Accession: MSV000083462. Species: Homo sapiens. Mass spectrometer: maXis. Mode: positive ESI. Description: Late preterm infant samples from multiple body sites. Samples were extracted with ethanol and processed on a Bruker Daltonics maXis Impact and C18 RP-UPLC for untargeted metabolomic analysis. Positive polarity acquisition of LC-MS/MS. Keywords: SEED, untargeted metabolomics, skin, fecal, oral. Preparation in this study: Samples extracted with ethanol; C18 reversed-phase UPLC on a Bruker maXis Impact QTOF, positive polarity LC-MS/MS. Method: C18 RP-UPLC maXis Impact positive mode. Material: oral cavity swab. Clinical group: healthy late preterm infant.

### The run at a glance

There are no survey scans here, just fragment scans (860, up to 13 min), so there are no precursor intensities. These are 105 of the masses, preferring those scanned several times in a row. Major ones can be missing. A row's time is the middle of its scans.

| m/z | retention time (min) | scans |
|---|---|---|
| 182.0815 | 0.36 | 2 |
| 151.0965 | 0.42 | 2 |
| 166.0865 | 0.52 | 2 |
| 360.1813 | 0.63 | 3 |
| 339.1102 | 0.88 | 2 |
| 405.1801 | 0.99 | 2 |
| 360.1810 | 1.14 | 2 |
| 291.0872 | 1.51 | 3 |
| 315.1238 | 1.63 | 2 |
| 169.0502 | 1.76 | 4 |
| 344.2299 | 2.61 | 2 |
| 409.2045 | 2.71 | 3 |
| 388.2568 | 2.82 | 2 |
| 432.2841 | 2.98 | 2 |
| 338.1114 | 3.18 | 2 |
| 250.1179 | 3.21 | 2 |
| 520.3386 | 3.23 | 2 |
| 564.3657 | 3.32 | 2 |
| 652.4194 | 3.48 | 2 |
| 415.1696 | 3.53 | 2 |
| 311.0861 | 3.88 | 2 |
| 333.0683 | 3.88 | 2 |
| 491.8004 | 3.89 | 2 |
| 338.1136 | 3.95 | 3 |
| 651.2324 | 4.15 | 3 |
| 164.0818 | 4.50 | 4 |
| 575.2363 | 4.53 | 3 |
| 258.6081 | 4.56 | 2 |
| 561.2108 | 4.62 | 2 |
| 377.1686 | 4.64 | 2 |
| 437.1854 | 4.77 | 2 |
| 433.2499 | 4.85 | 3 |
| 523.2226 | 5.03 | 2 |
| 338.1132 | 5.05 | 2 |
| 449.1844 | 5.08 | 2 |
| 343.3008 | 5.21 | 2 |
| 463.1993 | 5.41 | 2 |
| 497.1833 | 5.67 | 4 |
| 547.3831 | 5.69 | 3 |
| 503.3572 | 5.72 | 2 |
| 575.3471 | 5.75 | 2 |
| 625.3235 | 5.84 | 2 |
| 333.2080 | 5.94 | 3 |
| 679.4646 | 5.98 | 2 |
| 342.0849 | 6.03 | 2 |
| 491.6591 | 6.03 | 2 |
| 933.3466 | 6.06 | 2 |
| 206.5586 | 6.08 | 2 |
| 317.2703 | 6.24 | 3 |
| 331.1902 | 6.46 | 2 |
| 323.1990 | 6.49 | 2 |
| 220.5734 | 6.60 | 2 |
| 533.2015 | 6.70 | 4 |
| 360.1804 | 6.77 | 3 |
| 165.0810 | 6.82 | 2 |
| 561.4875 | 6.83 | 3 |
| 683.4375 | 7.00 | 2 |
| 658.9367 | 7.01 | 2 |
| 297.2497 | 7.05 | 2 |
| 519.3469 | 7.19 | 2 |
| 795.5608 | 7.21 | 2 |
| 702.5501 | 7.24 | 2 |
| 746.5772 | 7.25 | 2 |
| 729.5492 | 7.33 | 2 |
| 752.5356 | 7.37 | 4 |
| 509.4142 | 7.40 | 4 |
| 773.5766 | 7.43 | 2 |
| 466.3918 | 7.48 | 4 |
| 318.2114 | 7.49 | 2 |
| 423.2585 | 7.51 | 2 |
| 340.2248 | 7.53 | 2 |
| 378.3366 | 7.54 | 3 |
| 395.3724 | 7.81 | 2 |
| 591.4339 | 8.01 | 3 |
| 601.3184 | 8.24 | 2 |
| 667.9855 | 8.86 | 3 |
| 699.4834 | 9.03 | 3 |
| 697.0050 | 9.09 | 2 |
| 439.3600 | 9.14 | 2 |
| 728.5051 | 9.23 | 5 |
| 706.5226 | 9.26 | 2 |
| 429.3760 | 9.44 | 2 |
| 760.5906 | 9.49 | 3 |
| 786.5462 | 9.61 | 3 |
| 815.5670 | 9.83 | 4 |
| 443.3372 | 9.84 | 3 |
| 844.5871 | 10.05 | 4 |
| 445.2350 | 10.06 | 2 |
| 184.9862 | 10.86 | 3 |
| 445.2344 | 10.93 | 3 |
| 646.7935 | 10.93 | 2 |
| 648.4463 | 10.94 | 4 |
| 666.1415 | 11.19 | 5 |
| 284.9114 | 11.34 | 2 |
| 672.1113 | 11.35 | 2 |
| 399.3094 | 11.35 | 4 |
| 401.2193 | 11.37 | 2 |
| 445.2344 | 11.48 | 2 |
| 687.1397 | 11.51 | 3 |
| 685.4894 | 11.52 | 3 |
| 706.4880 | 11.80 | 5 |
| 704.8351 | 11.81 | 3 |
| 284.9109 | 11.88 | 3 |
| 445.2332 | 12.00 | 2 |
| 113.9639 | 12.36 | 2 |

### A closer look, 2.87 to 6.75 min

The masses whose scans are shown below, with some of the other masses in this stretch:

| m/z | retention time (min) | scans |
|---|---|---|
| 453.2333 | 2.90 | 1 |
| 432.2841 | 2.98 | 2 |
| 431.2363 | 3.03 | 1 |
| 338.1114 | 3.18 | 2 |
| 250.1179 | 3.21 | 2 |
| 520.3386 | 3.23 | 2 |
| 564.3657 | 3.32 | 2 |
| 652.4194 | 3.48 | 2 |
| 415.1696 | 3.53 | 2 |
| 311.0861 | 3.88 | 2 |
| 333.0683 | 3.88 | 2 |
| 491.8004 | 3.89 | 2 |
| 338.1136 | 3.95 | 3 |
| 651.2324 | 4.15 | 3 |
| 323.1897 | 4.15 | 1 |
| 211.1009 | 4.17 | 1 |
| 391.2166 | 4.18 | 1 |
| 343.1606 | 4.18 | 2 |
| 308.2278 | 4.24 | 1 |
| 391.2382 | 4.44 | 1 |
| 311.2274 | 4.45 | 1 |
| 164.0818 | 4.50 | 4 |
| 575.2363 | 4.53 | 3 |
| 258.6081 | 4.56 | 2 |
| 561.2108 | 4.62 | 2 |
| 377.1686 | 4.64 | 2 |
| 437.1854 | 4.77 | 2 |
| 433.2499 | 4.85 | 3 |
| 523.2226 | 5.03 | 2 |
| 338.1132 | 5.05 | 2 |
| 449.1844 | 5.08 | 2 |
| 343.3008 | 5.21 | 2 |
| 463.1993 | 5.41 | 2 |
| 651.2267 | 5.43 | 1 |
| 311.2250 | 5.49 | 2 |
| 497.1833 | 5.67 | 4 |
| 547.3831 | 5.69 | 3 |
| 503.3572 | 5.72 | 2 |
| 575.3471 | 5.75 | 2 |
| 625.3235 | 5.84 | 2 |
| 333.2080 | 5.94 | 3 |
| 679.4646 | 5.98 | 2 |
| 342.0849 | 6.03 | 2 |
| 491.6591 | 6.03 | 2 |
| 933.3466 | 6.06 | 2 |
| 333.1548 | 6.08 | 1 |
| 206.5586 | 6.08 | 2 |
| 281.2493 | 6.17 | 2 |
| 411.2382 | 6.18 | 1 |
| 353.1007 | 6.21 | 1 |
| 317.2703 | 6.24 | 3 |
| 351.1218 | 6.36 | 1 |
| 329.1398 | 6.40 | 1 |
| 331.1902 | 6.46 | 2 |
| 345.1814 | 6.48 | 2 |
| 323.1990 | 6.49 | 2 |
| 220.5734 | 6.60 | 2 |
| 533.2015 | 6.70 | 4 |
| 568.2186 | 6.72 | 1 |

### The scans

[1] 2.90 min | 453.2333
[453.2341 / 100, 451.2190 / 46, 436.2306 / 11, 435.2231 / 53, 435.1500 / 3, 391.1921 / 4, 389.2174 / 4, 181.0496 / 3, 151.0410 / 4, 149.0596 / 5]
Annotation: C19H34N4NaO7+; most likely C19H34N4O7 as [M+Na]+. No structure assigned. Another ion of the same compound would help confirm this.
Peaks: 151.0410 C8H7O3+; 389.2174 C18H30N4NaO4+; 435.2231 C19H32N4NaO6+; 453.2341 C19H34N4NaO7+ precursor

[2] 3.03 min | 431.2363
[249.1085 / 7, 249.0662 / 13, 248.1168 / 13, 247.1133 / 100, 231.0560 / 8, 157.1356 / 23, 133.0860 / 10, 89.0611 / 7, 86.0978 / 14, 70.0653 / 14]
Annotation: C19H35N4O5S+; most likely C19H34N4O5S as [M+H]+. No structure assigned.
Possible structures for C19H34N4O5S [M+H]+ (probability): CCC(C)C(NC(=O)C(C)N)C(=O)N1CCCC1C(=O)NC(CCSC)C(=O)O, p=0.18; CSCCC(NC(=O)C1CCCN1C(=O)C(CC(C)C)NC(=O)C(C)N)C(=O)O, p=0.05; not listed, p=0.77
Peaks: 70.0653 C4H8N+; 86.0978 C5H12N+; 157.1356 C8H17N2O+; 247.1133 C10H19N2O3S+; 249.0662 C7H13N4O4S+

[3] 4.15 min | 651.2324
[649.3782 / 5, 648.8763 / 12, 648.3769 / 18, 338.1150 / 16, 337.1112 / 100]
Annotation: Tentative formulas, best first: C31H39O15+, score 0.13.

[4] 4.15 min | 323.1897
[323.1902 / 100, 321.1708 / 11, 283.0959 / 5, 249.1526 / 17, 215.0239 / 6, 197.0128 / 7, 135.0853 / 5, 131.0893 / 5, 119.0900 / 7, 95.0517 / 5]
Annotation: Tentative composition C18H27O5+. This scan alone may not settle the call.

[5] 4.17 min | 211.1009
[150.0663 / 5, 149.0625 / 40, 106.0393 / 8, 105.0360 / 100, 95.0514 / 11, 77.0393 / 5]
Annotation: Tentative formulas, best first: C8H19O4S+, score 0.17. Fragments with one fitting formula: 95.0514 C6H7O+.

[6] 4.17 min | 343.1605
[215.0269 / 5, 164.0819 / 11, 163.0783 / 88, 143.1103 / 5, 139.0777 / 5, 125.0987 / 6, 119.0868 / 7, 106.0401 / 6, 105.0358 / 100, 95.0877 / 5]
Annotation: Tentative composition C18H20FN4O2+. This scan alone may not settle the call.
Peaks: 95.0877 C7H11+; 139.0777 C8H11O2+

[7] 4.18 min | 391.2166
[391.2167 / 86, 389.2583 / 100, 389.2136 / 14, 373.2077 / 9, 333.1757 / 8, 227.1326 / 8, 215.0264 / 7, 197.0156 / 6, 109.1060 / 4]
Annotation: Tentative composition C22H31O6+. This scan alone may not settle the call. Much of the strong signal is not assigned to this ion.

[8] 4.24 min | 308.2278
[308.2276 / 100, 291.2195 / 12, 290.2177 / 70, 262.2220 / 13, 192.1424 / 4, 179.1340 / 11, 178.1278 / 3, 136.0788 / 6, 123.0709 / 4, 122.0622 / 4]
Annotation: Precursor loses H2O to 290.2177, CH2O2 to 262.2220.

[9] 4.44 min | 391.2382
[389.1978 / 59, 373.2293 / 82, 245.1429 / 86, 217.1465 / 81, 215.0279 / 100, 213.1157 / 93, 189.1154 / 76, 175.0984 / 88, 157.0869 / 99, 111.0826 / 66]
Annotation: Tentative formulas, best first: C17H35N4O4S+, score 0.14. Precursor loses H2O to 373.2293. Fragments with one fitting formula: 111.0826 C7H11O+.

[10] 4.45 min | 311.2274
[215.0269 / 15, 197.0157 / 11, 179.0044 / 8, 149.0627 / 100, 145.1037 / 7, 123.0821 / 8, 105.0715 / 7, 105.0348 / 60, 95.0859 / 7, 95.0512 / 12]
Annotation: Fragments with one fitting formula: 95.0512 C6H7O+.

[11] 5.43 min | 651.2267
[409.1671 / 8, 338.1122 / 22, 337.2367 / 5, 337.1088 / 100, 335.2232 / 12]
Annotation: The ion is C36H36NaO10+.

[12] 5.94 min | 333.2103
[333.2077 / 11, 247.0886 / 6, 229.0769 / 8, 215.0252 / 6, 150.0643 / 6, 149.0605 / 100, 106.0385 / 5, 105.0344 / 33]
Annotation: Tentative composition C20H29O4+. This spectrum alone may not be enough to confirm it.
Peaks: 105.0344 C7H5O+; 149.0605 C9H9O2+; 333.2077 C20H29O4+ precursor

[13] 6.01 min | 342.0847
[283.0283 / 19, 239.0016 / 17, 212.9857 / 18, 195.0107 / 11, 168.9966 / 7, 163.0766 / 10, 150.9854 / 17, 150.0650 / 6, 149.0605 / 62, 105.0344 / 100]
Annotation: Tentative formulas, best first: C13H17N3O6P+, score 0.08.

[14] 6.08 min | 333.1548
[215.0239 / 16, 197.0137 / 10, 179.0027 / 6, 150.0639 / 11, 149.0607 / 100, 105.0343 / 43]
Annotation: Likely Diethylene glycol dibenzoate, O=C(OCCOCCOC(=O)c1ccccc1)c1ccccc1 (C18H18O5, [M+NH4]+). The selected precursor is its M+1 isotope peak.

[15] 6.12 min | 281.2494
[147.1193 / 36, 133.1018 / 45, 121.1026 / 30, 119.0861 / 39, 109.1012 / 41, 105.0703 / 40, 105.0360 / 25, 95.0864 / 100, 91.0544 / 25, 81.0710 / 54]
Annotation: Tentative composition C18H33O2+.
Peaks: 81.0710 C6H9+; 91.0544 C7H7+; 95.0864 C7H11+; 105.0703 C8H9+; 109.1012 C8H13+; 119.0861 C9H11+; 121.1026 C9H13+; 133.1018 C10H13+; 147.1193 C11H15+

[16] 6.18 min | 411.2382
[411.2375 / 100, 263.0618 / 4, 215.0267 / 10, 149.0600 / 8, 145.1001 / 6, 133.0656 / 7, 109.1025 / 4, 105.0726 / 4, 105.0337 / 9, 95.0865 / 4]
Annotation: Tentative composition C20H36NaO7+. Another ion of the same compound would help confirm this.
Peaks: 95.0865 C7H11+; 105.0337 C7H5O+; 109.1025 C8H13+; 133.0656 C9H9O+; 411.2375 C20H36NaO7+ precursor

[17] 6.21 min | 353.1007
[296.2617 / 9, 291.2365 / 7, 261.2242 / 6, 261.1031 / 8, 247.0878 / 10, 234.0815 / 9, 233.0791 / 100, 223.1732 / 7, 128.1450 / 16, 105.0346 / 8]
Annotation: C18H18NaO6+; most likely C18H18O6 as [M+Na]+. No structure assigned. This scan alone may not settle the call.
Possible structures for C18H18O6 [M+Na]+ (probability): O=C(OCCOCCOC(=O)c1ccccc1O)c1ccccc1 (in silico), p=0.18; not listed, p=0.82
Peaks: 105.0346 C7H5O+; 233.0791 C11H14NaO4+

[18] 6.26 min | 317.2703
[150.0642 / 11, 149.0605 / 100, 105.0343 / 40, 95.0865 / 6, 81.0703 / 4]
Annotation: C18H37O4+; most likely C18H36O4 as [M+H]+. No structure assigned.

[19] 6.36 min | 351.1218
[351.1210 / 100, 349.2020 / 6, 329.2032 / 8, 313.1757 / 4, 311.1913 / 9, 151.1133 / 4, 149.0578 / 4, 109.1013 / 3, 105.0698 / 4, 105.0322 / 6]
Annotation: The ion is C21H19O5+. This scan alone may not settle the call.

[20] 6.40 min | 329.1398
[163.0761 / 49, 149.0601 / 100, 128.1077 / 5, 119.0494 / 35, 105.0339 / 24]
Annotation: Tentatively 2-(2-benzoyloxyethoxy)ethyl 4-methylbenzoate, Cc1ccc(C(=O)OCCOCCOC(=O)c2ccccc2)cc1 (C19H20O5, [M+H]+). Class: Benzene and substituted derivatives.
Possible structures for C19H20O5 [M+H]+ (probability): 2-(2-benzoyloxyethoxy)ethyl 4-methylbenzoate, Cc1ccc(C(=O)OCCOCCOC(=O)c2ccccc2)cc1, p=0.61; not listed, p=0.39
Peaks: 105.0339 C7H5O+; 119.0494 C8H7O+; 149.0601 C9H9O2+; 163.0761 C10H11O2+

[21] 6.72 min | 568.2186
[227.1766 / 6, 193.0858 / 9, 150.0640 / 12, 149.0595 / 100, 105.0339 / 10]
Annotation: C30H34NO10+; most likely C30H30O10 as [M+NH4]+. No structure assigned.
Possible structures for C30H30O10 [M+NH4]+ (probability): O=C(OCCOCCOC(=O)c1ccccc1C(=O)OCCOCCOC(=O)c1ccccc1)c1ccccc1 (in silico), p=0.19; not listed, p=0.81
Peaks: 105.0339 C7H5O+; 149.0595 C9H9O2+; 193.0858 C11H13O3+

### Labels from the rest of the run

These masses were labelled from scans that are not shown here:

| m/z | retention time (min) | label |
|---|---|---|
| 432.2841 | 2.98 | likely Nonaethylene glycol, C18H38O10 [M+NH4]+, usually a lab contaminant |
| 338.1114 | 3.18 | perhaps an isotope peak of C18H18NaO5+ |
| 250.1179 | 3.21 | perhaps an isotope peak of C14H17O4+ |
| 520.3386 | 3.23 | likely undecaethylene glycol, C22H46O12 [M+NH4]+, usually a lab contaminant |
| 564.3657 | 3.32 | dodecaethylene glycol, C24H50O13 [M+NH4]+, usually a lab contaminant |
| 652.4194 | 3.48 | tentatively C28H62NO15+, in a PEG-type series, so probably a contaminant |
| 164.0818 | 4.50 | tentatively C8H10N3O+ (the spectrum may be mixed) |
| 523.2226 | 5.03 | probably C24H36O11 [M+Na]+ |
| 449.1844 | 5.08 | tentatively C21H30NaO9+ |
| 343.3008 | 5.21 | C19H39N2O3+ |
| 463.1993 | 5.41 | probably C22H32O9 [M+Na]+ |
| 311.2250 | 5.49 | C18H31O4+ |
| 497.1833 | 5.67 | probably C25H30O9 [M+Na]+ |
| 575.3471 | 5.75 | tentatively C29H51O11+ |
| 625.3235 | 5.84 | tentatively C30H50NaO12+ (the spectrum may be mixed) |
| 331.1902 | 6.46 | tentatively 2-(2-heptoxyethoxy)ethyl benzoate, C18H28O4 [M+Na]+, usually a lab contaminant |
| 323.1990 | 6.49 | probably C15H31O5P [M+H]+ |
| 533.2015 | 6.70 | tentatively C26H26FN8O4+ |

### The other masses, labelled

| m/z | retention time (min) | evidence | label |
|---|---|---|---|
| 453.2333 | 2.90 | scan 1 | probably C19H34N4O7 [M+Na]+ |
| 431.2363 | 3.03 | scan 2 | probably C19H34N4O5S [M+H]+ |
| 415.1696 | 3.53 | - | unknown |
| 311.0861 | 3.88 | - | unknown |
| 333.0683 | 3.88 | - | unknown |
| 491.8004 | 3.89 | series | likely an ethoxylated polymer, in a series with steps of C2H4O |
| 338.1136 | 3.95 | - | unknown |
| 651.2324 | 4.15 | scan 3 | unknown |
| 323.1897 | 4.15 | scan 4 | tentatively C18H27O5+ |
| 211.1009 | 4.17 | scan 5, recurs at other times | unknown (perhaps background, or a peak's tail) |
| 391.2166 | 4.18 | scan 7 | tentatively C22H31O6+ (the spectrum may be mixed) |
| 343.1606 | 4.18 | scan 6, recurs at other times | tentatively C18H20FN4O2+ (perhaps background, or a peak's tail) |
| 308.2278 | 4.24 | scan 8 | unknown |
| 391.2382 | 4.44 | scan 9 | unknown |
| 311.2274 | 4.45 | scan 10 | unknown |
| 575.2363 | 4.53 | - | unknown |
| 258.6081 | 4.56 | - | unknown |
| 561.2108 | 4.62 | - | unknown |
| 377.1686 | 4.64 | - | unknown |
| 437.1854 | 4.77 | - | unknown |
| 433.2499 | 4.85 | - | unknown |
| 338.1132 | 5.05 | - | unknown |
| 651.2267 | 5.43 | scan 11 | C36H36NaO10+ |
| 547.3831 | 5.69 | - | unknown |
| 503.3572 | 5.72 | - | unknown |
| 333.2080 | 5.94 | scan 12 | tentatively C20H29O4+ |
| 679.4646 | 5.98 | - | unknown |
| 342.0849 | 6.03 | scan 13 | unknown |
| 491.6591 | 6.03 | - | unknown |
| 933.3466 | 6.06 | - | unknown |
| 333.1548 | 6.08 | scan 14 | perhaps an isotope peak of C18H22NO5+ |
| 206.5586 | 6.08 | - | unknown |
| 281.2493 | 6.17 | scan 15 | tentatively C18H33O2+ |
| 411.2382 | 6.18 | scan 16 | tentatively C20H36NaO7+ |
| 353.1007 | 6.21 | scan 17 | probably C18H18O6 [M+Na]+ |
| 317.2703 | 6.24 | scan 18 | probably C18H36O4 [M+H]+ |
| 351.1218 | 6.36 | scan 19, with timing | probably C21H19O5+, though it may just be [M+Na]+ of the molecule that gives 329.1398 (tentatively 2-(2-benzoyloxyethoxy)ethyl 4-methylbenzoate), usually a lab contaminant |
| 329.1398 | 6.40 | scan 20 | tentatively 2-(2-benzoyloxyethoxy)ethyl 4-methylbenzoate, C19H20O5 [M+H]+, usually a lab contaminant |
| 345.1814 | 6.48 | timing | probably [M+Na]+ of the molecule that gives 323.1990 (C15H31O5P) |
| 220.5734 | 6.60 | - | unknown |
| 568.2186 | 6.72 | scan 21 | probably C30H30O10 [M+NH4]+ |

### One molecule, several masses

- At 6.49 min, 2 masses probably come from one molecule, C15H31O5P: 323.1990 [M+H]+ and 345.1814 [M+Na]+.